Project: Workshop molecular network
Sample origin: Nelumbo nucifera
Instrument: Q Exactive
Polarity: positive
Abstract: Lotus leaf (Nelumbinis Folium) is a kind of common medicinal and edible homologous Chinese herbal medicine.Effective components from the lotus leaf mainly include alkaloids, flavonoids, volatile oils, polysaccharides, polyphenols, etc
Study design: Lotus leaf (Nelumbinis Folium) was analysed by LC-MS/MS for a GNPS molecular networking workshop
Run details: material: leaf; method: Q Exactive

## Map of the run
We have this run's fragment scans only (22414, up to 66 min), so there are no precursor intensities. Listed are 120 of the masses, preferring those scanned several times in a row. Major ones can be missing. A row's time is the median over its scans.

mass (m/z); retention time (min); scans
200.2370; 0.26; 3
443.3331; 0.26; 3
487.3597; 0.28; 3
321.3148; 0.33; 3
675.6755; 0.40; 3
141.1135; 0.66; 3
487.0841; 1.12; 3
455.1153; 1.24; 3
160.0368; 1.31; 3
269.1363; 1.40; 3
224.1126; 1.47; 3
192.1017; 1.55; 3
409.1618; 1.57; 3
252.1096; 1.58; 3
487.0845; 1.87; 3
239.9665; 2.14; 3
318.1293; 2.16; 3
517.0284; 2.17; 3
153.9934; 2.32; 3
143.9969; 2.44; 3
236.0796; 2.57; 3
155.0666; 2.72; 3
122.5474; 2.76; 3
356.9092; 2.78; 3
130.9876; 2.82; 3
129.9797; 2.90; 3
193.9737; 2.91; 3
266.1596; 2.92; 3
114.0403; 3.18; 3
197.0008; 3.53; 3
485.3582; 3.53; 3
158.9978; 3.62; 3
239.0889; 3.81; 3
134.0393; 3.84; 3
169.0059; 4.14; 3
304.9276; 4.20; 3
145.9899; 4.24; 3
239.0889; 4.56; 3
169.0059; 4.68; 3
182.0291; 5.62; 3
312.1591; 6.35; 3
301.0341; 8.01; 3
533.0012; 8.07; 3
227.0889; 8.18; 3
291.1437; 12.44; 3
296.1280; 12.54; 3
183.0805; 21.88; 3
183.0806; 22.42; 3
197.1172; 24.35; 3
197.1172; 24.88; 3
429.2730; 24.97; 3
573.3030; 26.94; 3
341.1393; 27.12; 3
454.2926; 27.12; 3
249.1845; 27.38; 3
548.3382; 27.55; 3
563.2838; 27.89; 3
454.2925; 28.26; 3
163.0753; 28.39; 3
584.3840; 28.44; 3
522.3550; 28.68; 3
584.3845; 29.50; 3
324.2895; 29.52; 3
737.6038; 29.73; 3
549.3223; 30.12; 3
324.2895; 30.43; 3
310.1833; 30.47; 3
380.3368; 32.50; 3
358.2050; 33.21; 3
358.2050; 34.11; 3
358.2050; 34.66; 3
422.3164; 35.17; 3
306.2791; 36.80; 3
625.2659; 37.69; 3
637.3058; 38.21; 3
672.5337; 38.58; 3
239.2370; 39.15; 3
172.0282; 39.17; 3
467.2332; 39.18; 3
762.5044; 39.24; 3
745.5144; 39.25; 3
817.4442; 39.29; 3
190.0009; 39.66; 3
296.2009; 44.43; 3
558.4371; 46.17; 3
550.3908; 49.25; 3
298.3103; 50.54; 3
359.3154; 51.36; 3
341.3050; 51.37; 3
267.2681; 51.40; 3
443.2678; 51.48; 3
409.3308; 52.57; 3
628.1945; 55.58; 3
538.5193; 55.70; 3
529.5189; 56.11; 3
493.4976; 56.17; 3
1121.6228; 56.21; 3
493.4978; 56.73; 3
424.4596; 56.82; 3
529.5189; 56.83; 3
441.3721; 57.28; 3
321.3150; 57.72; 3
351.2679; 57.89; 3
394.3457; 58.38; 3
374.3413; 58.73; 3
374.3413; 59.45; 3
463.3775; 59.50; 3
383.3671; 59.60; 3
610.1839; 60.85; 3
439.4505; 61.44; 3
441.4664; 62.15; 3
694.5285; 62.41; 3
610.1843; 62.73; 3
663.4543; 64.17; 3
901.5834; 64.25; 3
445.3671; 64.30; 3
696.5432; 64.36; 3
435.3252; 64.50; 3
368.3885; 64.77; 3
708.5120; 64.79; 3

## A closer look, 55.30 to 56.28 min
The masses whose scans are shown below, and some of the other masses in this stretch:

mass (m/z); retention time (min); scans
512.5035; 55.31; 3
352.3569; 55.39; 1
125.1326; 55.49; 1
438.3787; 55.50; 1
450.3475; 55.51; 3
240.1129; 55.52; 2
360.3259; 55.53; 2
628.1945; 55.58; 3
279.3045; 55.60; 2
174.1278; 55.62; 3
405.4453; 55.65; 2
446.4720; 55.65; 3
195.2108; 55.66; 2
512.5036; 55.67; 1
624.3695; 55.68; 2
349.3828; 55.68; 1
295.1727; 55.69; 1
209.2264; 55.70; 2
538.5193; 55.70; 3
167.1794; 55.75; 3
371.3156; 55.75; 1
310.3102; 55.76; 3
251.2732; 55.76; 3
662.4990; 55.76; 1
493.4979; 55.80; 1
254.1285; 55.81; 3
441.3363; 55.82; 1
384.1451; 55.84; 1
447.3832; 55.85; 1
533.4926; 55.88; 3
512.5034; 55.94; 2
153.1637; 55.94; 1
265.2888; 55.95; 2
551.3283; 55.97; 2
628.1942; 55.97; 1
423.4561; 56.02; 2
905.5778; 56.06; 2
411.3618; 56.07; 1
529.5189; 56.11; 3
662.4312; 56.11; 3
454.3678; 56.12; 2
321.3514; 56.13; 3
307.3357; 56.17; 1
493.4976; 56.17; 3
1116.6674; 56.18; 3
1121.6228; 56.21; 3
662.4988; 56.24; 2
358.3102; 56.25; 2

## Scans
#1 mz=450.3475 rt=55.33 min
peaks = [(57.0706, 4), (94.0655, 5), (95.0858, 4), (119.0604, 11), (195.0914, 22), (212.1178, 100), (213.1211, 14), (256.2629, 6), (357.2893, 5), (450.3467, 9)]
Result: C29H44N3O+; most likely C29H43N3O as [M+H]+. No structure assigned. (p = 0.93).
Possible structures for C29H43N3O [M+H]+ (probability): CCCCCCCCCCCCCCCC(=O)NC(=Nc1ccccc1)Nc1ccccc1 (in silico) 22%; none of these 78%
Fragment ions: 57.0706 C4H9+; 94.0655 C6H8N+; 95.0858 C7H11+; 119.0604 C7H7N2+; 195.0914 C13H11N2+; 212.1178 C13H14N3+; 256.2629 C16H34NO+ (C13H10N2 lost); 450.3467 C29H44N3O+ (precursor)

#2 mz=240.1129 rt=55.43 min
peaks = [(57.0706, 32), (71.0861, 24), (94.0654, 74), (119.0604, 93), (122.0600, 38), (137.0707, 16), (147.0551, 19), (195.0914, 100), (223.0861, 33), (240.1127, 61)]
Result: Ion formula C14H14N3O+; adduct and structure open. (p = 0.99).
Fragment ions: 57.0706 C4H9+ (C10H5N3O lost); 94.0654 C6H8N+ (C8H6N2O lost); 119.0604 C7H7N2+ (C7H7NO lost); 122.0600 C7H8NO+ (C7H6N2 lost); 137.0707 C7H9N2O+ (C7H5N lost); 147.0551 C8H7N2O+ (C6H7N lost); 195.0914 C13H11N2+ (CH3NO lost); 223.0861 C14H11N2O+ (NH3 lost); 240.1127 C14H14N3O+ (precursor)

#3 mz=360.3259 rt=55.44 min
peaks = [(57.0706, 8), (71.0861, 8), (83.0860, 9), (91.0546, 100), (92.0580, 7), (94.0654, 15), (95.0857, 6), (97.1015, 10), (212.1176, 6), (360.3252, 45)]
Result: C24H42NO+; most likely C24H41NO as [M+H]+. No structure assigned. (p = 0.83).
Fragment ions: 57.0706 C4H9+; 71.0861 C5H11+; 83.0860 C6H11+; 91.0546 C7H7+; 94.0654 C6H8N+; 95.0857 C7H11+; 97.1015 C7H13+; 360.3252 C24H42NO+ (precursor)

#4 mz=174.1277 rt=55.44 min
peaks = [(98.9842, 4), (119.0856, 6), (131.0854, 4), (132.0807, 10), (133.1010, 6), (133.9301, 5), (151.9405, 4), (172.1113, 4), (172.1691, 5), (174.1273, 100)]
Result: Ion formula C12H16N+; adduct and structure open. (p = 0.99).
Fragment ions: 119.0856 C9H11+ (C3H5N lost); 131.0854 C10H11+ (C2H5N lost); 132.0807 C9H10N+ (C3H6 lost); 133.1010 C10H13+ (C2H3N lost); 174.1273 C12H16N+ (precursor)

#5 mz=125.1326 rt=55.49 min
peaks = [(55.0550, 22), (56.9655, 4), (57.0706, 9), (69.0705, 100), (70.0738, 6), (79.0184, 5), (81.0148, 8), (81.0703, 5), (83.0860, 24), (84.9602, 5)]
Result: Ion formula C9H17+; adduct and structure open. (p = 1.00).
Fragment ions: 55.0550 C4H7+ (C5H10 lost); 57.0706 C4H9+ (C5H8 lost); 69.0705 C5H9+ (C4H8 lost); 81.0703 C6H9+ (C3H8 lost); 83.0860 C6H11+ (C3H6 lost)

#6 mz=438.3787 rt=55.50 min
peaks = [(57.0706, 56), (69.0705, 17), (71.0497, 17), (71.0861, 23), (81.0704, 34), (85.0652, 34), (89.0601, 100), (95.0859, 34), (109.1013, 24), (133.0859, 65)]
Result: C23H52NO6+; most likely C23H48O6 as [M+NH4]+. No structure assigned. (p = 0.95).
Possible structures for C23H48O6 [M+NH4]+ (probability): 2-[2-[2-[2-(2-tridecoxyethoxy)ethoxy]ethoxy]ethoxy]ethanol, CCCCCCCCCCCCCOCCOCCOCCOCCOCCO 29%; none of these 71%
Fragment ions: 57.0706 C4H9+; 69.0705 C5H9+; 71.0497 C4H7O+; 71.0861 C5H11+; 81.0704 C6H9+; 85.0652 C5H9O+; 95.0859 C7H11+; 109.1013 C8H13+

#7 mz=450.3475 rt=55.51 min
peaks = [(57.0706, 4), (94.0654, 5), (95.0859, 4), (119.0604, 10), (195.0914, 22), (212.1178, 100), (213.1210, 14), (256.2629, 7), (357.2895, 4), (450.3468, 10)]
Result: C29H44N3O+; most likely C29H43N3O as [M+H]+. No structure assigned. (p = 0.93).
Possible structures for C29H43N3O [M+H]+ (probability): CCCCCCCCCCCCCCCC(=O)NC(=Nc1ccccc1)Nc1ccccc1 (in silico) 22%; none of these 78%
Fragment ions: 57.0706 C4H9+; 94.0654 C6H8N+; 95.0859 C7H11+; 119.0604 C7H7N2+; 195.0914 C13H11N2+; 212.1178 C13H14N3+; 256.2629 C16H34NO+ (C13H10N2 lost); 357.2895 C23H37N2O+ (C6H7N lost); 450.3468 C29H44N3O+ (precursor)

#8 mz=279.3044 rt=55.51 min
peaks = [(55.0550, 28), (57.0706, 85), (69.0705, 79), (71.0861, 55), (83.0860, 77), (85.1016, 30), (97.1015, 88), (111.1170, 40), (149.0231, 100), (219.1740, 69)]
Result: Ion formula C20H39+; adduct and structure open. (p = 1.00).
Fragment ions: 55.0550 C4H7+; 57.0706 C4H9+; 69.0705 C5H9+; 71.0861 C5H11+; 83.0860 C6H11+ (C14H28 lost); 85.1016 C6H13+ (C14H26 lost); 97.1015 C7H13+ (C13H26 lost); 111.1170 C8H15+ (C12H24 lost)

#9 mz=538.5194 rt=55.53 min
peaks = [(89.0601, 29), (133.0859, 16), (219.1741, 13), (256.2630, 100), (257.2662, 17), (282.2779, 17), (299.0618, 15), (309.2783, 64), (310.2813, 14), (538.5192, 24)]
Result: Best ion formula, uncertain: C34H68NO3+. (p = 0.79).
Fragment ions: 219.1741 C15H23O+; 256.2630 C16H34NO+; 309.2783 C20H37O2+; 538.5192 C34H68NO3+ (precursor)

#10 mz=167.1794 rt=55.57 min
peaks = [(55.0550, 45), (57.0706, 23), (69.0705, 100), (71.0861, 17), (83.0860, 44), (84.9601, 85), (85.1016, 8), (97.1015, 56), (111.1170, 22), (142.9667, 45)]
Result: Ion formula C12H23+; adduct and structure open. (p = 0.99).
Fragment ions: 55.0550 C4H7+ (C8H16 lost); 57.0706 C4H9+ (C8H14 lost); 69.0705 C5H9+ (C7H14 lost); 71.0861 C5H11+ (C7H12 lost); 83.0860 C6H11+ (C6H12 lost); 85.1016 C6H13+ (C6H10 lost); 97.1015 C7H13+ (C5H10 lost); 111.1170 C8H15+ (C4H8 lost)

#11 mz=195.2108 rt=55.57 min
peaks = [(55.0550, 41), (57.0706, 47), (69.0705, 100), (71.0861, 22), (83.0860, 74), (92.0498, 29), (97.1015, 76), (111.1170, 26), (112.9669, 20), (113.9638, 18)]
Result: Ion formula C14H27+; adduct and structure open. (p = 0.99).
Fragment ions: 55.0550 C4H7+ (C10H20 lost); 57.0706 C4H9+ (C10H18 lost); 69.0705 C5H9+ (C9H18 lost); 71.0861 C5H11+ (C9H16 lost); 83.0860 C6H11+ (C8H16 lost); 97.1015 C7H13+ (C7H14 lost); 111.1170 C8H15+ (C6H12 lost)

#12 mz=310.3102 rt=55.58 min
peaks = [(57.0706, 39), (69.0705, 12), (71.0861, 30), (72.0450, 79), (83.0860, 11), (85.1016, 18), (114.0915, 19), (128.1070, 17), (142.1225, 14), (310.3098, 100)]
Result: Ion formula C20H40NO+; adduct and structure open. (p = 1.00).
Fragment ions: 57.0706 C4H9+; 69.0705 C5H9+; 71.0861 C5H11+; 72.0450 C3H6NO+; 83.0860 C6H11+; 85.1016 C6H13+; 114.0915 C6H12NO+ (C14H28 lost); 128.1070 C7H14NO+ (C13H26 lost); 142.1225 C8H16NO+ (C12H24 lost); 310.3098 C20H40NO+ (precursor)

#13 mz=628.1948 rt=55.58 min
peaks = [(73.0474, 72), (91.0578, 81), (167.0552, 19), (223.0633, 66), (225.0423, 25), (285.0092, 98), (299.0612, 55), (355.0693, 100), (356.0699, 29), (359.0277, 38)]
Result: Likely siloxane background ion. (p = 0.95)

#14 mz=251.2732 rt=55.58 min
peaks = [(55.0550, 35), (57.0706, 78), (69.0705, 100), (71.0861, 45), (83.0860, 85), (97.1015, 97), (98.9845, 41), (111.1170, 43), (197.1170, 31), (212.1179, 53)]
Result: Ion formula C18H35+; adduct and structure open. (p = 0.98).
Fragment ions: 55.0550 C4H7+ (C14H28 lost); 57.0706 C4H9+ (C14H26 lost); 69.0705 C5H9+ (C13H26 lost); 71.0861 C5H11+ (C13H24 lost); 83.0860 C6H11+ (C12H24 lost); 97.1015 C7H13+ (C11H22 lost); 111.1170 C8H15+ (C10H20 lost)

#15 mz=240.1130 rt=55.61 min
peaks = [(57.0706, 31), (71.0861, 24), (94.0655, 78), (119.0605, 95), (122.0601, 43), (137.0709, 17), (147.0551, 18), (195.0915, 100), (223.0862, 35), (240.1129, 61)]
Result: Ion formula C14H14N3O+; adduct and structure open. (p = 0.99).
Fragment ions: 57.0706 C4H9+ (C10H5N3O lost); 94.0655 C6H8N+ (C8H6N2O lost); 119.0605 C7H7N2+ (C7H7NO lost); 122.0601 C7H8NO+ (C7H6N2 lost); 137.0709 C7H9N2O+ (C7H5N lost); 147.0551 C8H7N2O+ (C6H7N lost); 195.0915 C13H11N2+ (CH3NO lost); 223.0862 C14H11N2O+ (NH3 lost); 240.1129 C14H14N3O+ (precursor)

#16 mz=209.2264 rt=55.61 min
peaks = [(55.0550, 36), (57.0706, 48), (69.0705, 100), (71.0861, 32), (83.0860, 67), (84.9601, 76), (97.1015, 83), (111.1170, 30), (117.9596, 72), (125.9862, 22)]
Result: Best ion formula, uncertain: C15H29+. (p = 0.71).
Fragment ions: 55.0550 C4H7+ (C11H22 lost); 57.0706 C4H9+ (C11H20 lost); 69.0705 C5H9+ (C10H20 lost); 71.0861 C5H11+ (C10H18 lost); 83.0860 C6H11+ (C9H18 lost); 97.1015 C7H13+ (C8H16 lost); 111.1170 C8H15+ (C7H14 lost)

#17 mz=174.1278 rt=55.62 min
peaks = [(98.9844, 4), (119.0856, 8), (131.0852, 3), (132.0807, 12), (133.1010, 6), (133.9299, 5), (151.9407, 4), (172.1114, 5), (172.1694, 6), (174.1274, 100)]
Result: Ion formula C12H16N+; adduct and structure open. (p = 0.99).
Fragment ions: 119.0856 C9H11+ (C3H5N lost); 131.0852 C10H11+ (C2H5N lost); 132.0807 C9H10N+ (C3H6 lost); 133.1010 C10H13+ (C2H3N lost); 174.1274 C12H16N+ (precursor)

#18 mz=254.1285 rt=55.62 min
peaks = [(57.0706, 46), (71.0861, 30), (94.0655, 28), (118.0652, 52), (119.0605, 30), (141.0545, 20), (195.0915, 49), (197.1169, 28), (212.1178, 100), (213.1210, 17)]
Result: C15H16N3O+; most likely C15H15N3O as [M+H]+. No structure assigned. (p = 0.92). Likely class: Benzene and substituted derivatives.
Possible structures for C15H15N3O [M+H]+ (probability): N-(N,N'-diphenylcarbamimidoyl)acetamide, CC(=O)NC(=Nc1ccccc1)Nc1ccccc1 14%; CC(=O)N(C(N)=Nc1ccccc1)c1ccccc1 (in silico) 4%; none of these 82%
Fragment ions: 57.0706 C4H9+ (C11H7N3O lost); 71.0861 C5H11+ (C10H5N3O lost); 94.0655 C6H8N+ (C9H8N2O lost); 118.0652 C8H8N+ (C7H8N2O lost); 119.0605 C7H7N2+ (C8H9NO lost); 195.0915 C13H11N2+ (C2H5NO lost); 212.1178 C13H14N3+ (C2H2O lost)

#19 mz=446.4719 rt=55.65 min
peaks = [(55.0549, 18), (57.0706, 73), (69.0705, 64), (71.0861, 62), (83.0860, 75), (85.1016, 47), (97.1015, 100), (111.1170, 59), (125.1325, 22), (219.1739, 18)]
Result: Best ion formula, uncertain: C31H60N+. (p = 0.82).
Fragment ions: 55.0549 C4H7+; 57.0706 C4H9+; 69.0705 C5H9+; 71.0861 C5H11+; 83.0860 C6H11+; 85.1016 C6H13+; 97.1015 C7H13+; 111.1170 C8H15+; 125.1325 C9H17+

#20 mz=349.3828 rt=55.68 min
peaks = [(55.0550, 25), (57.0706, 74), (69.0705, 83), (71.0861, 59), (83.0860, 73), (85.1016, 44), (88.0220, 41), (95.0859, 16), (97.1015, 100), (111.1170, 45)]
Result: Best ion formula, uncertain: C25H49+. (p = 0.59).
Fragment ions: 55.0550 C4H7+; 57.0706 C4H9+; 69.0705 C5H9+; 71.0861 C5H11+; 83.0860 C6H11+; 85.1016 C6H13+; 95.0859 C7H11+; 97.1015 C7H13+; 111.1170 C8H15+

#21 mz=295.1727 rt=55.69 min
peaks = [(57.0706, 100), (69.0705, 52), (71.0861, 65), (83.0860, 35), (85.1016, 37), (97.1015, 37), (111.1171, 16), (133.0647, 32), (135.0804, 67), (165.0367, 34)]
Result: Fragments with one fitting formula: 135.0804 C9H11O+, 111.1171 C8H15+, 97.1015 C7H13+, 85.1016 C6H13+, 83.0860 C6H11+.

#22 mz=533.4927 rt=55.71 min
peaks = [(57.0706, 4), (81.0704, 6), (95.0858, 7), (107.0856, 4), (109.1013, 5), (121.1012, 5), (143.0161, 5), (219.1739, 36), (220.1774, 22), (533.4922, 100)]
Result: Fragments with one fitting formula: 121.1012 C9H13+, 109.1013 C8H13+, 107.0856 C8H11+, 95.0858 C7H11+, 81.0704 C6H9+.

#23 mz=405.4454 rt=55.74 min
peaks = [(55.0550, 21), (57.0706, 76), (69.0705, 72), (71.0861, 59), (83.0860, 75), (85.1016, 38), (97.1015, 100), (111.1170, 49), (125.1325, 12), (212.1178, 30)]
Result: Best ion formula, uncertain: C29H57+. Another ion of the same compound would help confirm this. (p = 0.73).
Fragment ions: 55.0550 C4H7+; 57.0706 C4H9+; 69.0705 C5H9+; 71.0861 C5H11+; 83.0860 C6H11+; 85.1016 C6H13+; 97.1015 C7H13+; 111.1170 C8H15+; 125.1325 C9H17+

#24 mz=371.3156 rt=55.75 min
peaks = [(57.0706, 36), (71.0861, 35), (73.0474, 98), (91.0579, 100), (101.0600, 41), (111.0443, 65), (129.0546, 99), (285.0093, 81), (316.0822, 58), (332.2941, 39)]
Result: Ion formula C22H43O4+; adduct and structure open. (p = 1.00). Likely class: Fatty Acyls.
Fragment ions: 57.0706 C4H9+; 71.0861 C5H11+; 101.0600 C5H9O2+; 111.0443 C6H7O2+; 129.0546 C6H9O3+

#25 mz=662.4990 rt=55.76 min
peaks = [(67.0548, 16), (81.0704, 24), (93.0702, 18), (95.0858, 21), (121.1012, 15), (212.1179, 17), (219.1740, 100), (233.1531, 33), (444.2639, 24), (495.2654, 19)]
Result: Fragments with one fitting formula: 121.1012 C9H13+, 95.0858 C7H11+, 93.0702 C7H9+, 81.0704 C6H9+.

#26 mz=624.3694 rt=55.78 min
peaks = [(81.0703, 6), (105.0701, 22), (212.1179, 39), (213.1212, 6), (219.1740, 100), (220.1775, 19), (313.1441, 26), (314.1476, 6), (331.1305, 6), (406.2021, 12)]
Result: Fragments with one fitting formula: 105.0701 C8H9+, 81.0703 C6H9+.

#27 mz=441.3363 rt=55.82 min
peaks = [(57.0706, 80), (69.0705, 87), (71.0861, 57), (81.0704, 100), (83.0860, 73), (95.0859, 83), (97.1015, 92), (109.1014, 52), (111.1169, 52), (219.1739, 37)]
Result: Ion formula C29H45O3+; adduct and structure open. (p = 0.99).
Fragment ions: 57.0706 C4H9+; 69.0705 C5H9+; 71.0861 C5H11+; 81.0704 C6H9+; 83.0860 C6H11+; 95.0859 C7H11+; 97.1015 C7H13+; 109.1014 C8H13+; 111.1169 C8H15+; 219.1739 C15H23O+

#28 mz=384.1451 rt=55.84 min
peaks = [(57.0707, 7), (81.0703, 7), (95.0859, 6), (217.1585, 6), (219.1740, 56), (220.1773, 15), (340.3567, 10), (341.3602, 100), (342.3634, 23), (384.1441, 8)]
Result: Fragments with one fitting formula: 95.0859 C7H11+, 81.0703 C6H9+.

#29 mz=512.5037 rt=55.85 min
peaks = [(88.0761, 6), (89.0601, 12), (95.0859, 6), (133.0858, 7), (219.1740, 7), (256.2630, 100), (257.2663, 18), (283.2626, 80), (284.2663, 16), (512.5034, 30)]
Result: Ion formula C32H66NO3+; adduct and structure open. (p = 0.99).
Fragment ions: 88.0761 C4H10NO+; 95.0859 C7H11+; 219.1740 C15H23O+; 256.2630 C16H34NO+; 283.2626 C18H35O2+; 512.5034 C32H66NO3+ (precursor)

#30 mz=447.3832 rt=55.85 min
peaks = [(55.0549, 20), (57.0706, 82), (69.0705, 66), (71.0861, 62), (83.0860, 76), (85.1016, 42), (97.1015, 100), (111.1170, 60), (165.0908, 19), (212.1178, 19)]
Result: Ion formula C29H51O3+; adduct and structure open. (p = 1.00). Likely class: Prenol lipids.
Fragment ions: 55.0549 C4H7+; 57.0706 C4H9+; 69.0705 C5H9+; 71.0861 C5H11+; 83.0860 C6H11+; 85.1016 C6H13+; 97.1015 C7H13+; 111.1170 C8H15+; 165.0908 C10H13O2+

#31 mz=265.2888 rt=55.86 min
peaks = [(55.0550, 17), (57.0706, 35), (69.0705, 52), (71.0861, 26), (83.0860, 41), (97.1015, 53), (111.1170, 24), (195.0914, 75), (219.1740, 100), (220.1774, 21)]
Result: Fragments with one fitting formula: 111.1170 C8H15+, 97.1015 C7H13+, 83.0860 C6H11+.

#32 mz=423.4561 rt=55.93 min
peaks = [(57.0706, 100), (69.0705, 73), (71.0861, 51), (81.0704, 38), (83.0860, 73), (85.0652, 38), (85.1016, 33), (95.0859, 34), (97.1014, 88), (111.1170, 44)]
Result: C29H59O+; most likely C29H58O as [M+H]+. No structure assigned. (p = 0.77).
Fragment ions: 57.0706 C4H9+; 69.0705 C5H9+; 71.0861 C5H11+; 81.0704 C6H9+; 83.0860 C6H11+; 85.0652 C5H9O+; 85.1016 C6H13+; 95.0859 C7H11+; 97.1014 C7H13+; 111.1170 C8H15+

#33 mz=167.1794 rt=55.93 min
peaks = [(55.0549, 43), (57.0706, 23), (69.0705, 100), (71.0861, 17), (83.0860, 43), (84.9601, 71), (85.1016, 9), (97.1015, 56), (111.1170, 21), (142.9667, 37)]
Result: Ion formula C12H23+; adduct and structure open. (p = 0.99).
Fragment ions: 55.0549 C4H7+ (C8H16 lost); 57.0706 C4H9+ (C8H14 lost); 69.0705 C5H9+ (C7H14 lost); 71.0861 C5H11+ (C7H12 lost); 83.0860 C6H11+ (C6H12 lost); 85.1016 C6H13+ (C6H10 lost); 97.1015 C7H13+ (C5H10 lost); 111.1170 C8H15+ (C4H8 lost)

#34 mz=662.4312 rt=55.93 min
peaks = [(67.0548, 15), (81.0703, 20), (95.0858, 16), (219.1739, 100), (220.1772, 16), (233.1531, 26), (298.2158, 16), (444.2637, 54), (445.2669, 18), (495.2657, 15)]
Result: Best ion formula, uncertain: C30H64NO14+. This spectrum alone may not be enough to confirm it. (p = 0.52).
Fragment ions: 67.0548 C5H7+; 81.0703 C6H9+; 95.0858 C7H11+; 219.1739 C15H23O+; 233.1531 C15H21O2+

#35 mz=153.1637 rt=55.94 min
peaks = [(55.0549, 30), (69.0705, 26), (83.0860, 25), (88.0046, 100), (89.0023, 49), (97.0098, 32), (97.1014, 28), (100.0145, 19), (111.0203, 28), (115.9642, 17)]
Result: Best ion formula, uncertain: C11H21+. Some main peaks are unassigned, so the spectrum may be mixed.

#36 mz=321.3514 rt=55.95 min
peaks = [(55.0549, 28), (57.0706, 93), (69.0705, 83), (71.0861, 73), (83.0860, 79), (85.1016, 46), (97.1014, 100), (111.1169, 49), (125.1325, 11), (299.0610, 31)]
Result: Best ion formula, uncertain: C23H45+. (p = 0.59).
Fragment ions: 55.0549 C4H7+; 57.0706 C4H9+; 69.0705 C5H9+; 71.0861 C5H11+; 83.0860 C6H11+; 85.1016 C6H13+; 97.1014 C7H13+; 111.1169 C8H15+; 125.1325 C9H17+ (C14H28 lost)

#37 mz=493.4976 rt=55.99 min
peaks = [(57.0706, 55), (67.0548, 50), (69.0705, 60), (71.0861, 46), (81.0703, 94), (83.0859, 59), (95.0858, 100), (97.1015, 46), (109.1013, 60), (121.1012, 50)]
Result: C33H65O2+; most likely C33H64O2 as [M+H]+. No structure assigned. (p = 0.77).
Fragment ions: 57.0706 C4H9+; 67.0548 C5H7+; 69.0705 C5H9+; 71.0861 C5H11+; 81.0703 C6H9+; 83.0859 C6H11+; 95.0858 C7H11+; 97.1015 C7H13+; 109.1013 C8H13+; 121.1012 C9H13+

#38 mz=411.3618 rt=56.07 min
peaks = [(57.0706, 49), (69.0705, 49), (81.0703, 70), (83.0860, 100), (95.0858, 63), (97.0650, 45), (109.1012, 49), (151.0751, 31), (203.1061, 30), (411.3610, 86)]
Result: Ion formula C29H47O+; adduct and structure open. (p = 1.00).
Possible structures for C29H46O [M+H]+ (probability): CCC(CCC(C)C1CCC2C3CC=C4CC(=O)C=CC4(C)C3CCC12C)C(C)C 15%; Stigmasta-3,5-dien-7-one, CCC(CCC(C)C1CCC2C3C(=O)C=C4C=CCCC4(C)C3CCC12C)C(C)C 11%; none of these 74%
Fragment ions: 57.0706 C4H9+; 69.0705 C5H9+; 81.0703 C6H9+; 83.0860 C6H11+; 95.0858 C7H11+; 97.0650 C6H9O+; 109.1012 C8H13+; 411.3610 C29H47O+ (precursor)

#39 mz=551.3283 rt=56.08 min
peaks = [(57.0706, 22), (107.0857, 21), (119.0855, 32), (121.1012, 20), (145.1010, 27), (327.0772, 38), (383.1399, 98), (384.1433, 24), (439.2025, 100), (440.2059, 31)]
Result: Fragments with one fitting formula: 145.1010 C11H13+, 121.1012 C9H13+, 119.0855 C9H11+, 107.0857 C8H11+.

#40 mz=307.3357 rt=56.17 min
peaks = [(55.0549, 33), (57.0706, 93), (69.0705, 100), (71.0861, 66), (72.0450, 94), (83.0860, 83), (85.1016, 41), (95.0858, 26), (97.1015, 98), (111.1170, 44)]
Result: Fragments with one fitting formula: 111.1170 C8H15+, 97.1015 C7H13+, 95.0858 C7H11+, 85.1016 C6H13+, 83.0860 C6H11+.

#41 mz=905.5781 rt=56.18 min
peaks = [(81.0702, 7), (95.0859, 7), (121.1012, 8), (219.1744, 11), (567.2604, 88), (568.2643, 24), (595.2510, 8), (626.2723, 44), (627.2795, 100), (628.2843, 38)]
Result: Best ion formula, uncertain: C55H77N4O7+.

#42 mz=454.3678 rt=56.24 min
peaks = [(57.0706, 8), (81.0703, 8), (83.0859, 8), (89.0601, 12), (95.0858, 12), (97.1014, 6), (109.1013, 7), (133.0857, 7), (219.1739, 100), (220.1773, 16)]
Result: Best ion formula, uncertain: C30H48NO2+. (p = 0.51).
Fragment ions: 57.0706 C4H9+; 81.0703 C6H9+; 83.0859 C6H11+; 95.0858 C7H11+; 97.1014 C7H13+; 109.1013 C8H13+; 219.1739 C15H23O+

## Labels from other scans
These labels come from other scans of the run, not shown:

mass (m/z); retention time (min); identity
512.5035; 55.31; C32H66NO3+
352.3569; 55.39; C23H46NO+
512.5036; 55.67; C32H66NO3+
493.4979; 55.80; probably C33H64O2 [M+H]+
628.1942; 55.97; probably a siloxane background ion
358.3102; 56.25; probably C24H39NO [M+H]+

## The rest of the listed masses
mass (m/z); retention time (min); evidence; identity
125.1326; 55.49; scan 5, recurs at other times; C9H17+ (perhaps background, or a peak's tail)
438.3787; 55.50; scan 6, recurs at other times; probably C23H48O6 [M+NH4]+ (perhaps background, or a peak's tail)
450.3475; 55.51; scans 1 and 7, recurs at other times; probably C29H43N3O [M+H]+ (perhaps background, or a peak's tail)
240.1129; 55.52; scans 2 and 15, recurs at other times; C14H14N3O+ (perhaps background, or a peak's tail)
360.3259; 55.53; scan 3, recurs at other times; probably C24H41NO [M+H]+ (perhaps background, or a peak's tail)
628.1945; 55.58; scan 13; probably a siloxane background ion
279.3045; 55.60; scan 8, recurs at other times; C20H39+ (perhaps background, or a peak's tail)
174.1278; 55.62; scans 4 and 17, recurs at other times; C12H16N+ (perhaps background, or a peak's tail)
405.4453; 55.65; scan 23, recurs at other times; tentatively C29H57+ (perhaps background, or a peak's tail)
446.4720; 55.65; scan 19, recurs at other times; tentatively C31H60N+ (perhaps background, or a peak's tail)
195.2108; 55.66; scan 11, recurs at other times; C14H27+ (perhaps background, or a peak's tail)
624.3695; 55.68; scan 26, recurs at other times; unknown (perhaps background, or a peak's tail)
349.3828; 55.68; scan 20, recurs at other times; tentatively C25H49+ (perhaps background, or a peak's tail)
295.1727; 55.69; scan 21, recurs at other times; unknown (perhaps background, or a peak's tail)
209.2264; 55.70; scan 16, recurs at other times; tentatively C15H29+ (perhaps background, or a peak's tail)
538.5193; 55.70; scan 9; tentatively C34H68NO3+
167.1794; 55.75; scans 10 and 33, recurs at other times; C12H23+ (perhaps background, or a peak's tail)
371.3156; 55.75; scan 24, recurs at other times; C22H43O4+ (perhaps background, or a peak's tail)
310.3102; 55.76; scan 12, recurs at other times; C20H40NO+ (perhaps background, or a peak's tail)
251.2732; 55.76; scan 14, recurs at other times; C18H35+ (perhaps background, or a peak's tail)
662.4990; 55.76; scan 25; unknown
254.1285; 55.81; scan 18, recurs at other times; probably C15H15N3O [M+H]+ (perhaps background, or a peak's tail)
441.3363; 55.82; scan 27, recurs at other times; C29H45O3+ (perhaps background, or a peak's tail)
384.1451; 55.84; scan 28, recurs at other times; unknown (perhaps background, or a peak's tail)
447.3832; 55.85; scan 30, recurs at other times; C29H51O3+ (perhaps background, or a peak's tail)
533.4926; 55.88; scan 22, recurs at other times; unknown (perhaps background, or a peak's tail)
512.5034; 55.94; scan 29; C32H66NO3+
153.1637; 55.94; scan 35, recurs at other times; tentatively C11H21+ (the spectrum may be mixed) (perhaps background, or a peak's tail)
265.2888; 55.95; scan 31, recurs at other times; unknown (perhaps background, or a peak's tail)
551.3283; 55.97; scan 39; unknown
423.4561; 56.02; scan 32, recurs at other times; probably C29H58O [M+H]+ (perhaps background, or a peak's tail)
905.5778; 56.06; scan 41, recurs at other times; tentatively C55H77N4O7+ (perhaps background, or a peak's tail)
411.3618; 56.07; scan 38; C29H47O+
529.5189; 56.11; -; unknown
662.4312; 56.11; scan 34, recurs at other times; tentatively C30H64NO14+ (perhaps background, or a peak's tail)
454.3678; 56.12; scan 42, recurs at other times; tentatively C30H48NO2+ (perhaps background, or a peak's tail)
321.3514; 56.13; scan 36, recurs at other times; tentatively C23H45+ (perhaps background, or a peak's tail)
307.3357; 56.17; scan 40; unknown
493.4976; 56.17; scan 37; probably C33H64O2 [M+H]+
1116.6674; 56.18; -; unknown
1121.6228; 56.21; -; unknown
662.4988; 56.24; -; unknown